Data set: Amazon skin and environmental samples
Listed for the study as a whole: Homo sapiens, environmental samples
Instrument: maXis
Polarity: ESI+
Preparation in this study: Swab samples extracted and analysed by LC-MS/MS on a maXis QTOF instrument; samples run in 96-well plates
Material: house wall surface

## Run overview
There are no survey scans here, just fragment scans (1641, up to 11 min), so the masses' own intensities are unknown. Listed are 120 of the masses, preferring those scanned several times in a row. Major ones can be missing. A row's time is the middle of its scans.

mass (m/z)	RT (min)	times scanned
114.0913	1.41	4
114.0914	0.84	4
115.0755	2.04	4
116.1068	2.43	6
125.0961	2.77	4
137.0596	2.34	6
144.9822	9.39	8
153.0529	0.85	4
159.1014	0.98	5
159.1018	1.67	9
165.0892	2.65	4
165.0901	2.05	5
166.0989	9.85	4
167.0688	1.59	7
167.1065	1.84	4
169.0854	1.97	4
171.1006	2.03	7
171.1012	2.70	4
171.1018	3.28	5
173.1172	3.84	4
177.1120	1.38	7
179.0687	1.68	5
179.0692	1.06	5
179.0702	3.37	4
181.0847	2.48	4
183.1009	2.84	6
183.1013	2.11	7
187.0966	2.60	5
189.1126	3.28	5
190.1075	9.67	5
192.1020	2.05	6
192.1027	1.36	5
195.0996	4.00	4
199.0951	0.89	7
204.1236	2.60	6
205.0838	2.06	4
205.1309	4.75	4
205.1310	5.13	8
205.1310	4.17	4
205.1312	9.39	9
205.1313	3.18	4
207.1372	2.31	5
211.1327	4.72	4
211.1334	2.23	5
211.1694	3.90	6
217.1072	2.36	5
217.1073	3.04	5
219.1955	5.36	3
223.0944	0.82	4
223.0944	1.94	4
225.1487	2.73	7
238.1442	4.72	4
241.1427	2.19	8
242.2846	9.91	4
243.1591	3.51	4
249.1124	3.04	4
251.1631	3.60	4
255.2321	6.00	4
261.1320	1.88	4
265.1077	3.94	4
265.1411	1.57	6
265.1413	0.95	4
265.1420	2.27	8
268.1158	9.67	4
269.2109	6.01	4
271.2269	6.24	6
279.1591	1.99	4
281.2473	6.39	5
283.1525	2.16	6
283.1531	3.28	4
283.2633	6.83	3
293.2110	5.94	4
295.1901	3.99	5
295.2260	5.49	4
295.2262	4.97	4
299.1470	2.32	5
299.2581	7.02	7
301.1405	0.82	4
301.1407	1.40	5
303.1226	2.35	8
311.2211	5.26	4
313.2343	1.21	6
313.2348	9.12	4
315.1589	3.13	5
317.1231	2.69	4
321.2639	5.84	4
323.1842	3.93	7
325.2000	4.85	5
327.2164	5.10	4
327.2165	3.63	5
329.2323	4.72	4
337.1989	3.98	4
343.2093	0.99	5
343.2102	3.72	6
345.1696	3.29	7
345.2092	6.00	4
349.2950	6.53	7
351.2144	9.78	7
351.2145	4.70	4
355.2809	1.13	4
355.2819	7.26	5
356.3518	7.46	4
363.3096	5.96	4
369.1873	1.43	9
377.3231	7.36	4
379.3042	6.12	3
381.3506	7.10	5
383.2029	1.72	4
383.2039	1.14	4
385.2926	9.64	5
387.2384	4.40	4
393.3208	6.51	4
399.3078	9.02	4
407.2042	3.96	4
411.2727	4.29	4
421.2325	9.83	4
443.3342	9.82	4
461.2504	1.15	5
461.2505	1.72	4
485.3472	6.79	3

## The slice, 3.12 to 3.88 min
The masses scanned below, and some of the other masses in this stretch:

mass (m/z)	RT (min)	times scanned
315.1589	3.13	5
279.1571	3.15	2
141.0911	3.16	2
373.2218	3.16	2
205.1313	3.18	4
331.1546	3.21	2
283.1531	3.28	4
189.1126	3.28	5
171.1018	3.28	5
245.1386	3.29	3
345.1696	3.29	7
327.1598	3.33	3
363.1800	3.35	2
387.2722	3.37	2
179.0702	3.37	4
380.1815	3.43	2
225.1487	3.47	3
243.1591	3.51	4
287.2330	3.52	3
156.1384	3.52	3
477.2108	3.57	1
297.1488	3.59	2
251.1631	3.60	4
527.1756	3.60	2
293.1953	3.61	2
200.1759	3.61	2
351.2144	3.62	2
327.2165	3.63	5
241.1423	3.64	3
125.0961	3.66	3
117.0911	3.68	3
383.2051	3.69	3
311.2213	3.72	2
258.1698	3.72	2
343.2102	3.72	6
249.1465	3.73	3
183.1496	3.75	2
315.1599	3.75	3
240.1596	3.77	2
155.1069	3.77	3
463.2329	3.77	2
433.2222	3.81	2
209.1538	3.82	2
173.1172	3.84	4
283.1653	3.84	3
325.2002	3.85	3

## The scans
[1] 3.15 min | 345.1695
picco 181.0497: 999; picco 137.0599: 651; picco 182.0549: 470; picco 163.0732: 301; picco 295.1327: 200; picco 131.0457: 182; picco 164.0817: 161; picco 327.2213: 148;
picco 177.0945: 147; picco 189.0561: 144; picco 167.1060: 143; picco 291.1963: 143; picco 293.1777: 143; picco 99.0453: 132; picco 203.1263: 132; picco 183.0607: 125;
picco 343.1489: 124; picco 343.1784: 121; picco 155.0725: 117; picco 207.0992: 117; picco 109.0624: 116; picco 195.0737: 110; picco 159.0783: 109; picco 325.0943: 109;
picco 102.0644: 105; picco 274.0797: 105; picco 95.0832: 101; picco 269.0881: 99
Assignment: Ion formula C20H25O5+; adduct and structure open.

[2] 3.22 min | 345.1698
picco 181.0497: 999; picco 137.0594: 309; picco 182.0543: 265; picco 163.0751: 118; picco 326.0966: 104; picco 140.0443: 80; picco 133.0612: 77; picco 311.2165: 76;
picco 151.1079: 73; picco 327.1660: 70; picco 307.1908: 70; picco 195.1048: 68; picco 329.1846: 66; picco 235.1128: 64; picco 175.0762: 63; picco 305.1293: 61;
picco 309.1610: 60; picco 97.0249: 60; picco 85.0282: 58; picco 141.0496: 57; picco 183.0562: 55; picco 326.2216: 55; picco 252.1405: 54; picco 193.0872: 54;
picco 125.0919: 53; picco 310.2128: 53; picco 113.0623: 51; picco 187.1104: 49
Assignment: C20H25O5+; most likely C20H24O5 as [M+H]+. No structure assigned. (p = 0.82).
Structure candidates for C20H24O5 [M+H]+, most likely first: 3,4-Divanillyltetrahydrofuran, COc1cc(CC2COCC2Cc2ccc(O)c(OC)c2)ccc1O 13% | oleiferin-f, COc1cc(CC(C)C(C)C(O)c2ccc3c(c2)OCO3)ccc1O 6% | COc1cc(C(O)C(C)C(C)Cc2ccc3c(c2)OCO3)ccc1O 3% | something else 78%
Assigned peaks: 85.0282 C4H5O2+ | 137.0594 C8H9O2+ | 163.0751 C10H11O2+ | 175.0762 C11H11O2+ | 181.0497 C9H9O4+ | 193.0872 C11H13O3+ | 235.1128 C17H15O+

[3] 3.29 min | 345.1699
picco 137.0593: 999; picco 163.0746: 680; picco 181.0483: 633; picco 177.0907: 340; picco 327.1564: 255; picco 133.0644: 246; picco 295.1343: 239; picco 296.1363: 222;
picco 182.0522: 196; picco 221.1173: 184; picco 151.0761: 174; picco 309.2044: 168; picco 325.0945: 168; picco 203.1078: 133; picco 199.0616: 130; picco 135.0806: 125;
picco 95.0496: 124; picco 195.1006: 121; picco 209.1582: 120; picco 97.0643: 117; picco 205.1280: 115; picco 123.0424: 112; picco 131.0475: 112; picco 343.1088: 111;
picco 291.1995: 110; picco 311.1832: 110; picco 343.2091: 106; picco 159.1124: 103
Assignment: Ion formula C20H25O5+; adduct and structure open. (p = 1.00).
Assigned peaks: 95.0496 C6H7O+ | 97.0643 C6H9O+ | 133.0644 C9H9O+ | 135.0806 C9H11O+ | 137.0593 C8H9O2+ | 151.0761 C9H11O2+ | 163.0746 C10H11O2+ | 177.0907 C11H13O2+ | 195.1006 C11H15O3+ | 203.1078 C13H15O2+ | 221.1173 C13H17O3+ | 295.1343 C19H19O3+

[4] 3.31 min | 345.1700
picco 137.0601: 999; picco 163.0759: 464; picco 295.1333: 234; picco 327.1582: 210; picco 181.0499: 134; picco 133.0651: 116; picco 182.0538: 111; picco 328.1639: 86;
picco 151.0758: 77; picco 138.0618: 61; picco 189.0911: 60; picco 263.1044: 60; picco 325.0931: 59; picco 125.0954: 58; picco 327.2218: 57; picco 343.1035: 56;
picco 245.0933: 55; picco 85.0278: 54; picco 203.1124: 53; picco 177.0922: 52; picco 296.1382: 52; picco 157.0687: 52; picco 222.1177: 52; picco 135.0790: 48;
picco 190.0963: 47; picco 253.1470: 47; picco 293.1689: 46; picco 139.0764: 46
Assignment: [M+H-H2O]+ of C20H26O6; best candidate, uncertain: Secoisolariciresinol, COc1cc(CC(CO)C(CO)Cc2ccc(O)c(OC)c2)ccc1O. (p = 0.57). Class: Dibenzylbutane lignans.
Structure candidates, most likely first: Secoisolariciresinol, COc1cc(CC(CO)C(CO)Cc2ccc(O)c(OC)c2)ccc1O as [M+H-H2O]+ 57% | 3,4-Divanillyltetrahydrofuran, COc1cc(CC2COCC2Cc2ccc(O)c(OC)c2)ccc1O as [M+H]+ 20% | something else 23%
Assigned peaks: 85.0278 C4H5O2+ | 125.0954 C8H13O+ | 133.0651 C9H9O+ | 137.0601 C8H9O2+ | 139.0764 C8H11O2+ | 151.0758 C9H11O2+ | 163.0759 C10H11O2+ | 177.0922 C11H13O2+ | 181.0499 C9H9O4+ | 189.0911 C12H13O2+ | 295.1333 C19H19O3+ | 327.1582 C20H23O4+ (H2O lost)

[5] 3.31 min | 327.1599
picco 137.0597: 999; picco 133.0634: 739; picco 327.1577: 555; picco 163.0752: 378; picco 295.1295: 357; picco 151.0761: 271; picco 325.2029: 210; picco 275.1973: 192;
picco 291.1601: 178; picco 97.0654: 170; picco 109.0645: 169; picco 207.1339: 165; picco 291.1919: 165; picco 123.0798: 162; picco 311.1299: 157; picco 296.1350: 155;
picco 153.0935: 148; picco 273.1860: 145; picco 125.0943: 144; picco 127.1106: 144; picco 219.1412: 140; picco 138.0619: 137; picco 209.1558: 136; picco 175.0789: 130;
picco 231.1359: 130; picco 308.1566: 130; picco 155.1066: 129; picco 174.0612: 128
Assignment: Appears at about the same time as scan 4, and the two masses fit one molecule, C20H26O6, as [M+H-H2O]+ there and [M+H-2H2O]+ here. So this ion is probably C20H23O4+.

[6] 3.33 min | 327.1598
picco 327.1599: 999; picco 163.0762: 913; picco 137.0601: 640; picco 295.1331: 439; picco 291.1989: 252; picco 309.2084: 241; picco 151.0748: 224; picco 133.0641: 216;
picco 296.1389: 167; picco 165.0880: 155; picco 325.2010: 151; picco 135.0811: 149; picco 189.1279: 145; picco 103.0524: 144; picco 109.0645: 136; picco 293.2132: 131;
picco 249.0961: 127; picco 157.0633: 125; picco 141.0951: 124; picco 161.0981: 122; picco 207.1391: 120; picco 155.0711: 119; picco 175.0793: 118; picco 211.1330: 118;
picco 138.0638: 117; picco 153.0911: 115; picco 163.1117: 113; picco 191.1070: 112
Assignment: Comes out with scan 4, and together they fit one molecule, C20H26O6, as [M+H-H2O]+ there and [M+H-2H2O]+ here. That would make the ion C20H23O4+.
Assigned peaks: 109.0645 C7H9O+ | 133.0641 C9H9O+ | 135.0811 C9H11O+ | 137.0601 C8H9O2+ | 151.0748 C9H11O2+ | 153.0911 C9H13O2+ | 155.0711 C8H11O3+ | 163.0762 C10H11O2+ | 163.1117 C11H15O+ | 189.1279 C13H17O+ | 191.1070 C12H15O2+ | 207.1391 C13H19O2+ | 211.1330 C12H19O3+ | 295.1331 C19H19O3+ (CH4O lost) | 327.1599 precursor

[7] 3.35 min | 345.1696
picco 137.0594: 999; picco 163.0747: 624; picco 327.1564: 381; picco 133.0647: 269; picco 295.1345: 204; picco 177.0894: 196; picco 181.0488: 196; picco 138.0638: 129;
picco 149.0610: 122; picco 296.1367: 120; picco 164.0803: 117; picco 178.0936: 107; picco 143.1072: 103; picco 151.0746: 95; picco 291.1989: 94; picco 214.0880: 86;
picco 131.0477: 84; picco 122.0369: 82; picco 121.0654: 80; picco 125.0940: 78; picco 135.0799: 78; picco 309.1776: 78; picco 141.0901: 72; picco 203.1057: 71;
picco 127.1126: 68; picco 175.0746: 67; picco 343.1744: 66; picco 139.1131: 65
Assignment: [M+H-H2O]+ of C20H26O6; best candidate, uncertain: Secoisolariciresinol, COc1cc(CC(CO)C(CO)Cc2ccc(O)c(OC)c2)ccc1O. (p = 0.56). Class: Dibenzylbutane lignans.
Structure candidates, most likely first: Secoisolariciresinol, COc1cc(CC(CO)C(CO)Cc2ccc(O)c(OC)c2)ccc1O as [M+H-H2O]+ 56% | 3,4-Divanillyltetrahydrofuran, COc1cc(CC2COCC2Cc2ccc(O)c(OC)c2)ccc1O as [M+H]+ 20% | something else 24%
Assigned peaks: 121.0654 C8H9O+ | 127.1126 C8H15O+ | 133.0647 C9H9O+ | 135.0799 C9H11O+ | 137.0594 C8H9O2+ | 141.0901 C8H13O2+ | 143.1072 C8H15O2+ | 151.0746 C9H11O2+ | 163.0747 C10H11O2+ | 175.0746 C11H11O2+ | 181.0488 C9H9O4+ | 203.1057 C13H15O2+ | 295.1345 C19H19O3+

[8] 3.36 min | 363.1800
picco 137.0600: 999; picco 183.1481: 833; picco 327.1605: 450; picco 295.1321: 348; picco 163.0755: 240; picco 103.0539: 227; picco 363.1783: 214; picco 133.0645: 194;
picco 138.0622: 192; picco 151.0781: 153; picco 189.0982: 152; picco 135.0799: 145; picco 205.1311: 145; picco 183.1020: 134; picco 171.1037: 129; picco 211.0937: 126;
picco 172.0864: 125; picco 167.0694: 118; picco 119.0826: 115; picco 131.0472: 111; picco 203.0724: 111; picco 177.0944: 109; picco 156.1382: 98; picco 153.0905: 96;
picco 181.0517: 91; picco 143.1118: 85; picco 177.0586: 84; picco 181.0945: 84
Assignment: Tentatively Secoisolariciresinol, COc1cc(CC(CO)C(CO)Cc2ccc(O)c(OC)c2)ccc1O or a related isomer (C20H26O6, [M+H]+). (p = 0.65).
Structure candidates for C20H26O6 [M+H]+, most likely first: Secoisolariciresinol, COc1cc(CC(CO)C(CO)Cc2ccc(O)c(OC)c2)ccc1O 32% | COc1cc(CC(CO)C(CO)Cc2ccc(O)c(CO)c2)ccc1O 8% | Tetrahydrodehydrodiconiferyl alcohol, COc1cc(CC(CO)c2cc(CCCO)cc(OC)c2O)ccc1O 6% | something else 54%
Assigned peaks: 103.0539 C8H7+ | 133.0645 C9H9O+ | 135.0799 C9H11O+ | 137.0600 C8H9O2+ | 153.0905 C9H13O2+ | 163.0755 C10H11O2+ | 167.0694 C9H11O3+ | 183.1020 C10H15O3+ | 295.1321 C19H19O3+ | 327.1605 C20H23O4+ (2 H2O lost) | 363.1783 precursor

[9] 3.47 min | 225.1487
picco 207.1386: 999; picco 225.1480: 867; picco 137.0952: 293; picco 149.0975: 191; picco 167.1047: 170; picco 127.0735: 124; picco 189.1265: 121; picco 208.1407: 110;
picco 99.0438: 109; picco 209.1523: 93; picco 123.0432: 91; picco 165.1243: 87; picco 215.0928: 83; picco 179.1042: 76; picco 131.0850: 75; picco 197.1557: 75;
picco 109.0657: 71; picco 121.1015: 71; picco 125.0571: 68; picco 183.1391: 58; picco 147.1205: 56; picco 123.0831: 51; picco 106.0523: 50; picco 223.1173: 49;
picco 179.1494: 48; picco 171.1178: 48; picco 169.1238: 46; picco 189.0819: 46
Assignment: Ion formula C13H21O3+; adduct and structure open. (p = 0.99).
Assigned peaks: 99.0438 C5H7O2+ | 109.0657 C7H9O+ | 121.1015 C9H13+ | 123.0432 C7H7O2+ | 131.0850 C10H11+ | 137.0952 C9H13O+ (C4H8O2 lost) | 171.1178 C13H15+ (3 H2O lost) | 183.1391 C11H19O2+ (C2H2O lost) | 189.1265 C13H17O+ (2 H2O lost) | 207.1386 C13H19O2+ (H2O lost) | 225.1480 precursor

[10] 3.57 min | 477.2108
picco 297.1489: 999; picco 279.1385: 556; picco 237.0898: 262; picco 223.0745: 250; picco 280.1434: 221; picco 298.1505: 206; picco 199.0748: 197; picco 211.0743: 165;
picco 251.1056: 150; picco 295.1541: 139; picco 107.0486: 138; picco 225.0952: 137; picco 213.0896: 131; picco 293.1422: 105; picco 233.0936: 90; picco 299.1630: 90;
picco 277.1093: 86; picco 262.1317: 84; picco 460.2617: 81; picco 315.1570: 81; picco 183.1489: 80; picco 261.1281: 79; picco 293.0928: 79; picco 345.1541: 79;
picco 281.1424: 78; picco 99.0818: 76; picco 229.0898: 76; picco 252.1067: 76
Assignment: C25H33O9+; most likely C25H32O9 as [M+H]+. No structure assigned. (p = 0.93).
Assigned peaks: 107.0486 C7H7O+ | 199.0748 C13H11O2+ | 211.0743 C14H11O2+ | 213.0896 C14H13O2+ | 223.0745 C15H11O2+ | 237.0898 C16H13O2+ | 251.1056 C17H15O2+ | 261.1281 C19H17O+ | 279.1385 C19H19O2+ | 295.1541 C16H23O5+ | 297.1489 C19H21O3+ | 299.1630 C19H23O3+ | 315.1570 C19H23O4+ | 345.1541 C16H25O8+

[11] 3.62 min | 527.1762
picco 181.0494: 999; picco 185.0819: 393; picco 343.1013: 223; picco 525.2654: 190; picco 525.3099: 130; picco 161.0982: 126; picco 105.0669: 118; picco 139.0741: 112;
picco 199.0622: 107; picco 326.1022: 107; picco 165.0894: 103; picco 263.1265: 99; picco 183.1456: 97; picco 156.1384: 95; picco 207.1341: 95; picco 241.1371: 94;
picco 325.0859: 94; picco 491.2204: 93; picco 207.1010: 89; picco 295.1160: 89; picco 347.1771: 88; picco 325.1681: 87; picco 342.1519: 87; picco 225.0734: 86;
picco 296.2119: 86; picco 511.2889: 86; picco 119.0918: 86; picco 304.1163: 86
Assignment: Ion formula C24H31O13+; adduct and structure open. (p = 0.92).
Structure candidates for C24H30O13 [M+H]+, most likely first: COc1cc(C(=O)OCC2OC(Oc3cc(OC)c(OC)c(OC)c3)C(O)C(O)C2O)cc(OC)c1O 15% | something else 85%
Assigned peaks: 181.0494 C9H9O4+ | 185.0819 C9H13O4+ | 207.1010 C12H15O3+ | 263.1265 C15H19O4+ | 295.1160 C15H19O6+ | 343.1013 C15H19O9+

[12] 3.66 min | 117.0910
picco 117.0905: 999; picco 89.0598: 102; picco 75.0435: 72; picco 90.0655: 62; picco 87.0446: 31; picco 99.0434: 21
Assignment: C6H13O2+; most likely C6H12O2 as [M+H]+. No structure assigned. (p = 0.98).
Structure candidates for C6H12O2 [M+H]+, most likely first: Butyl acetate, CCCCOC(C)=O 30% | Methyl pentanoate, CCCCC(=O)OC 29% | 1-propan-2-yloxyprop-1-en-1-ol, CC=C(O)OC(C)C 5% | something else 36%
Assigned peaks: 75.0435 C3H7O2+ (C3H6 lost) | 87.0446 C4H7O2+ (C2H6 lost) | 89.0598 C4H9O2+ (C2H4 lost) | 117.0905 precursor

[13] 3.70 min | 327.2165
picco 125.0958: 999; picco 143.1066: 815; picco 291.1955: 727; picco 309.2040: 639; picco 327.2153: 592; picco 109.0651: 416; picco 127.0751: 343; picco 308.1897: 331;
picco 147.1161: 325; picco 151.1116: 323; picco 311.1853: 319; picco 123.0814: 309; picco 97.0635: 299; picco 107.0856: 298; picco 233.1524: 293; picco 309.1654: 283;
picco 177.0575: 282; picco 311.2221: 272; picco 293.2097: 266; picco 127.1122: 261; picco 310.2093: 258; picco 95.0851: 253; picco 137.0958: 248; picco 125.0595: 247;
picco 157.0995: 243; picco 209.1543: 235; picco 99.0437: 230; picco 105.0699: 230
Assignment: Best ion formula, uncertain: C18H31O5+. (p = 0.81).
Assigned peaks: 95.0851 C7H11+ | 99.0437 C5H7O2+ | 105.0699 C8H9+ | 107.0856 C8H11+ | 109.0651 C7H9O+ | 123.0814 C8H11O+ | 125.0595 C7H9O2+ | 125.0958 C8H13O+ | 127.0751 C7H11O2+ | 127.1122 C8H15O+ | 137.0958 C9H13O+ | 143.1066 C8H15O2+ | 147.1161 C11H15+ | 151.1116 C10H15O+ | 209.1543 C13H21O2+ | 233.1524 C15H21O2+ | 291.1955 C18H27O3+ (2 H2O lost) | 309.2040 C18H29O4+ (H2O lost) | 311.1853 C17H27O5+ (CH4 lost) | 327.2153 precursor

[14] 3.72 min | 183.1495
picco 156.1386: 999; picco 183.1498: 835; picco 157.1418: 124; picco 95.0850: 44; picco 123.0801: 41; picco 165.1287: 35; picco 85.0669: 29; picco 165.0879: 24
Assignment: C10H19N2O+; most likely C10H18N2O as [M+H]+. No structure assigned. (p = 0.95).
Assigned peaks: 95.0850 C7H11+ (C3H8N2O lost) | 123.0801 C8H11O+ (C2H8N2 lost) | 156.1386 C9H18NO+ (HCN lost) | 183.1498 precursor

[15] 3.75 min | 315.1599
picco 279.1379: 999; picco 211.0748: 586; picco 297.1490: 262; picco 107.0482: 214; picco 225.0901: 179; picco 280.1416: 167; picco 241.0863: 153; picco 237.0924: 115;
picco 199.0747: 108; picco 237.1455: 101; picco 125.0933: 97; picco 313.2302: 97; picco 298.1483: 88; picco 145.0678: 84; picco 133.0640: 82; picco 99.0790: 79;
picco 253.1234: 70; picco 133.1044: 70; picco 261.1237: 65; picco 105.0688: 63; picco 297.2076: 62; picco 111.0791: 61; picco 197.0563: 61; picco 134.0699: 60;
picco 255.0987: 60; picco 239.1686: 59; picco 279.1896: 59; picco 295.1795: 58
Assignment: Ion formula C19H23O4+; adduct and structure open. (p = 0.99).
Assigned peaks: 107.0482 C7H7O+ | 133.0640 C9H9O+ | 199.0747 C13H11O2+ | 211.0748 C14H11O2+ | 225.0901 C15H13O2+ (C4H10O2 lost) | 237.0924 C16H13O2+ | 241.0863 C15H13O3+ (C4H10O lost) | 253.1234 C17H17O2+ (C2H6O2 lost) | 279.1379 C19H19O2+ (2 H2O lost) | 297.1490 C19H21O3+ (H2O lost)

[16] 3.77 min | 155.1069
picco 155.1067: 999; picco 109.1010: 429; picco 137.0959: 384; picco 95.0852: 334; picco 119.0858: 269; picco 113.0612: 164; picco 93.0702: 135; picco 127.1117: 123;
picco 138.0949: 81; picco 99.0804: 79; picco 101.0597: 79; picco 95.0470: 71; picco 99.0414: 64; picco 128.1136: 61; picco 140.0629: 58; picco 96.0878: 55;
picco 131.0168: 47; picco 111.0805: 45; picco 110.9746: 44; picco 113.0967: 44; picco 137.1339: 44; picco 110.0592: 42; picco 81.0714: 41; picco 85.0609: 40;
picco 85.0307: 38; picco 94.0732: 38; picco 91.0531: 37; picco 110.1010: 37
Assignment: Ion formula C9H15O2+; adduct and structure open. (p = 1.00).
Assigned peaks: 93.0702 C7H9+ (C2H6O2 lost) | 95.0852 C7H11+ (C2H4O2 lost) | 99.0804 C6H11O+ (C3H4O lost) | 101.0597 C5H9O2+ (C4H6 lost) | 109.1010 C8H13+ (CH2O2 lost) | 111.0805 C7H11O+ (C2H4O lost) | 113.0967 C7H13O+ (C2H2O lost) | 119.0858 C9H11+ (2 H2O lost) | 127.1117 C8H15O+ (CO lost) | 137.0959 C9H13O+ (H2O lost) | 155.1067 precursor

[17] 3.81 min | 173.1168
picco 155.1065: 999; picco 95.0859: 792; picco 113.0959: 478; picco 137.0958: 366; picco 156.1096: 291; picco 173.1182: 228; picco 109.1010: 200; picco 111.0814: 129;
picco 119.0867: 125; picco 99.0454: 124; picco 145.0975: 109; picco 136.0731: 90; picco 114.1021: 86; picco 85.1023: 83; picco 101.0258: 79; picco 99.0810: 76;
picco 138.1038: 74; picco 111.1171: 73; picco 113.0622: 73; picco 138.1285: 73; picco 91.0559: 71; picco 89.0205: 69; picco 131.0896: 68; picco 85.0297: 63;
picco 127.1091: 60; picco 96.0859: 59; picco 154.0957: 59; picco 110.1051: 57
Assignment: Ion formula C9H17O3+; adduct and structure open. (p = 1.00).
Assigned peaks: 85.1023 C6H13+ (C3H4O3 lost) | 95.0859 C7H11+ (C2H6O3 lost) | 99.0810 C6H11O+ (C3H6O2 lost) | 109.1010 C8H13+ (CH2O2 + H2O lost) | 111.0814 C7H11O+ (C2H6O2 lost) | 111.1171 C8H15+ (CH2O3 lost) | 113.0959 C7H13O+ (C2H4O2 lost) | 137.0958 C9H13O+ (2 H2O lost) | 155.1065 C9H15O2+ (H2O lost) | 173.1182 precursor

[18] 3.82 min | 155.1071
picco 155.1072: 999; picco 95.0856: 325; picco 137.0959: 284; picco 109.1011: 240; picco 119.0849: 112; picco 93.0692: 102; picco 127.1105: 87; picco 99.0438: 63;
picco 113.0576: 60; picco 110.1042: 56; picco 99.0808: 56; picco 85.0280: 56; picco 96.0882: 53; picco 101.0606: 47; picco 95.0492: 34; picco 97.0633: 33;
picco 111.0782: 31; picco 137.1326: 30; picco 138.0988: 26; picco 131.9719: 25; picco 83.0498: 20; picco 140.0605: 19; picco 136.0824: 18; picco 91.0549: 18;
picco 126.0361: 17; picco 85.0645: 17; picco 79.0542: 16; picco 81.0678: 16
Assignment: Ion formula C9H15O2+; adduct and structure open. (p = 1.00).
Assigned peaks: 79.0542 C6H7+ (C3H8O2 lost) | 83.0498 C5H7O+ (C4H8O lost) | 85.0280 C4H5O2+ (C5H10 lost) | 85.0645 C5H9O+ (C4H6O lost) | 91.0549 C7H7+ | 93.0692 C7H9+ (C2H6O2 lost) | 95.0492 C6H7O+ (C3H8O lost) | 95.0856 C7H11+ (C2H4O2 lost) | 99.0438 C5H7O2+ (C4H8 lost) | 99.0808 C6H11O+ (C3H4O lost) | 101.0606 C5H9O2+ (C4H6 lost) | 109.1011 C8H13+ (CH2O2 lost) | 119.0849 C9H11+ (2 H2O lost) | 137.0959 C9H13O+ (H2O lost) | 155.1072 precursor

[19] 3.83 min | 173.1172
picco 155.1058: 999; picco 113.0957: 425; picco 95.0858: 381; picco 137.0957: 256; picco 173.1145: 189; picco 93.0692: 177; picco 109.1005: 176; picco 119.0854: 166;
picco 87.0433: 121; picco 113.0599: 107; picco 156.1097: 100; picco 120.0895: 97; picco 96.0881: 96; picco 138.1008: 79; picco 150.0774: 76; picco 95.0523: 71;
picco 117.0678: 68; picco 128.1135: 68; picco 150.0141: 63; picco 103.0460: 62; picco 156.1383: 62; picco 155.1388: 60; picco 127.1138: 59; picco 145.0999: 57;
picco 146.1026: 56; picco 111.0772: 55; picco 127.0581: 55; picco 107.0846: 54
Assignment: Ion formula C9H17O3+; adduct and structure open. (p = 1.00).
Assigned peaks: 87.0433 C4H7O2+ (C5H10O lost) | 93.0692 C7H9+ | 95.0858 C7H11+ (C2H6O3 lost) | 107.0846 C8H11+ | 109.1005 C8H13+ (CH2O2 + H2O lost) | 113.0599 C6H9O2+ (C3H8O lost) | 113.0957 C7H13O+ (C2H4O2 lost) | 119.0854 C9H11+ (3 H2O lost) | 137.0957 C9H13O+ (2 H2O lost) | 155.1058 C9H15O2+ (H2O lost)

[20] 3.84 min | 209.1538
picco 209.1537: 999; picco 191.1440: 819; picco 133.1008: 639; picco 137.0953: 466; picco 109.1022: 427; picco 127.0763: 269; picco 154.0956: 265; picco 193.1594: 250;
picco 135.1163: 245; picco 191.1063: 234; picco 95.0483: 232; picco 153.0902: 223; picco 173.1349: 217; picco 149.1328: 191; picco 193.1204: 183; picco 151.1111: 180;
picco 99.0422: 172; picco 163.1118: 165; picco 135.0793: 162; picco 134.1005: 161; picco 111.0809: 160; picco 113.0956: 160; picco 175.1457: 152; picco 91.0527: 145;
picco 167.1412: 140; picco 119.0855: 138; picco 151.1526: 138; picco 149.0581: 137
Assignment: Ion formula C13H21O2+; adduct and structure open. (p = 1.00).
Assigned peaks: 95.0483 C6H7O+ | 109.1022 C8H13+ | 111.0809 C7H11O+ (C6H10O lost) | 113.0956 C7H13O+ (C6H8O lost) | 119.0855 C9H11+ (C4H10O2 lost) | 127.0763 C7H11O2+ (C6H10 lost) | 133.1008 C10H13+ (C3H8O2 lost) | 135.1163 C10H15+ (C3H6O2 lost) | 137.0953 C9H13O+ (C4H8O lost) | 149.1328 C11H17+ (C2H4O2 lost) | 151.1111 C10H15O+ (C3H6O lost) | 153.0902 C9H13O2+ (C4H8 lost) | 163.1118 C11H15O+ (C2H6O lost) | 191.1440 C13H19O+ (H2O lost) | 209.1537 precursor

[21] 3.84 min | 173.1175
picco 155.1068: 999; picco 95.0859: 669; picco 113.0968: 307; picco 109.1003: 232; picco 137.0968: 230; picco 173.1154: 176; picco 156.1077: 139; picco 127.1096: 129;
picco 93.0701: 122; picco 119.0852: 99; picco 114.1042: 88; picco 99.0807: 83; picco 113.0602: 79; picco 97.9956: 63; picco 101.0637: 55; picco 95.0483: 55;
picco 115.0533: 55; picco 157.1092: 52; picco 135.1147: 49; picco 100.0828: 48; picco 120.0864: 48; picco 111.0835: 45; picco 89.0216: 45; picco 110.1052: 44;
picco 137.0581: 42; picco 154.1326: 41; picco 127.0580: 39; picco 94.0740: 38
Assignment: Ion formula C9H17O3+; adduct and structure open. (p = 1.00).
Assigned peaks: 93.0701 C7H9+ | 95.0483 C6H7O+ | 95.0859 C7H11+ (C2H6O3 lost) | 99.0807 C6H11O+ (C3H6O2 lost) | 109.1003 C8H13+ (CH2O2 + H2O lost) | 113.0602 C6H9O2+ (C3H8O lost) | 113.0968 C7H13O+ (C2H4O2 lost) | 119.0852 C9H11+ (3 H2O lost) | 137.0968 C9H13O+ (2 H2O lost) | 155.1068 C9H15O2+ (H2O lost) | 173.1154 precursor

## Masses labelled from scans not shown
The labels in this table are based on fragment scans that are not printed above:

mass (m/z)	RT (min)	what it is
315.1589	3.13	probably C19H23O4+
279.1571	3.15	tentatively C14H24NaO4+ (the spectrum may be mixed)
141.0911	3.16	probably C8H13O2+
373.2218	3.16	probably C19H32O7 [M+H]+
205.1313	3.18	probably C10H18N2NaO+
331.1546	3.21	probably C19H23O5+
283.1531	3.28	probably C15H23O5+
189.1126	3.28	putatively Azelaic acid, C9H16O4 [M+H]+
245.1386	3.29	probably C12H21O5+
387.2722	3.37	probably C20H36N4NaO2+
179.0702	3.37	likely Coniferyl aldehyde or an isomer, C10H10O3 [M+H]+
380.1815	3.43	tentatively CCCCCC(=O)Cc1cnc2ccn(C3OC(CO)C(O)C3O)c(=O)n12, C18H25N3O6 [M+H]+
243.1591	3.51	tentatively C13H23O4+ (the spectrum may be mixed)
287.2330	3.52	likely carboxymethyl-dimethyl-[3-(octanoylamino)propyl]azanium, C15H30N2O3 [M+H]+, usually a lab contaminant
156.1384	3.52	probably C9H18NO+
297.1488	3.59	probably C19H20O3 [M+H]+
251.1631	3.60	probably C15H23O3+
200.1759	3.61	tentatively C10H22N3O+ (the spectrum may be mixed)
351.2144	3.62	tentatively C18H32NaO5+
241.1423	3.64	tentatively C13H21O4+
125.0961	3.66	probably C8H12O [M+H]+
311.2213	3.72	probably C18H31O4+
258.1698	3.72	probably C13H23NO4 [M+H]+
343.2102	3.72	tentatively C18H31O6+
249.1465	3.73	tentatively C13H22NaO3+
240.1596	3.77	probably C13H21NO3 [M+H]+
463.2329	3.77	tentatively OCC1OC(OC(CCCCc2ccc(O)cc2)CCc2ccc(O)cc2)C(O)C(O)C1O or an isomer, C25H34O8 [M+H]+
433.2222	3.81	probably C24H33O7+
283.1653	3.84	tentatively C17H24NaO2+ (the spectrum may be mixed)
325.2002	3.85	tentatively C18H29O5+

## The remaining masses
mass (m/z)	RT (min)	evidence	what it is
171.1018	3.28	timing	probably [M+H-H2O]+ of the molecule that gives 189.1126 (putatively Azelaic acid)
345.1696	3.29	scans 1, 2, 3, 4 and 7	tentatively Secoisolariciresinol, C20H26O6 [M+H-H2O]+
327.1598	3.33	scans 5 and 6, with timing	probably [M+H-2H2O]+ of the molecule that gives 363.1800 (tentatively Secoisolariciresinol or an isomer)
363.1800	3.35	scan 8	tentatively Secoisolariciresinol or an isomer, C20H26O6 [M+H]+
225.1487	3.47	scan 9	C13H21O3+
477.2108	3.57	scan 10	probably C25H32O9 [M+H]+
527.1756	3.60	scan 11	C24H31O13+
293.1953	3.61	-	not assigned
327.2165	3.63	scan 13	tentatively C18H31O5+
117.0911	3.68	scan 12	probably C6H12O2 [M+H]+
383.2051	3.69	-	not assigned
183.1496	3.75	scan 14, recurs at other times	probably C10H18N2O [M+H]+ (perhaps background, or a peak's tail)
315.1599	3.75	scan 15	C19H23O4+
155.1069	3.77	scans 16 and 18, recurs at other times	C9H15O2+ (perhaps background, or a peak's tail)
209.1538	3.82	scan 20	C13H21O2+
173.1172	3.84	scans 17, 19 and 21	C9H17O3+

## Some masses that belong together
- At 3.28 min, 2 masses probably come from one molecule, putatively Azelaic acid (C9H16O4): 189.1126 [M+H]+ and 171.1018 [M+H-H2O]+.
- At 3.35 min, 2 masses probably come from one molecule, tentatively Secoisolariciresinol or an isomer (C20H26O6): 363.1800 [M+H]+ and 327.1598 [M+H-2H2O]+.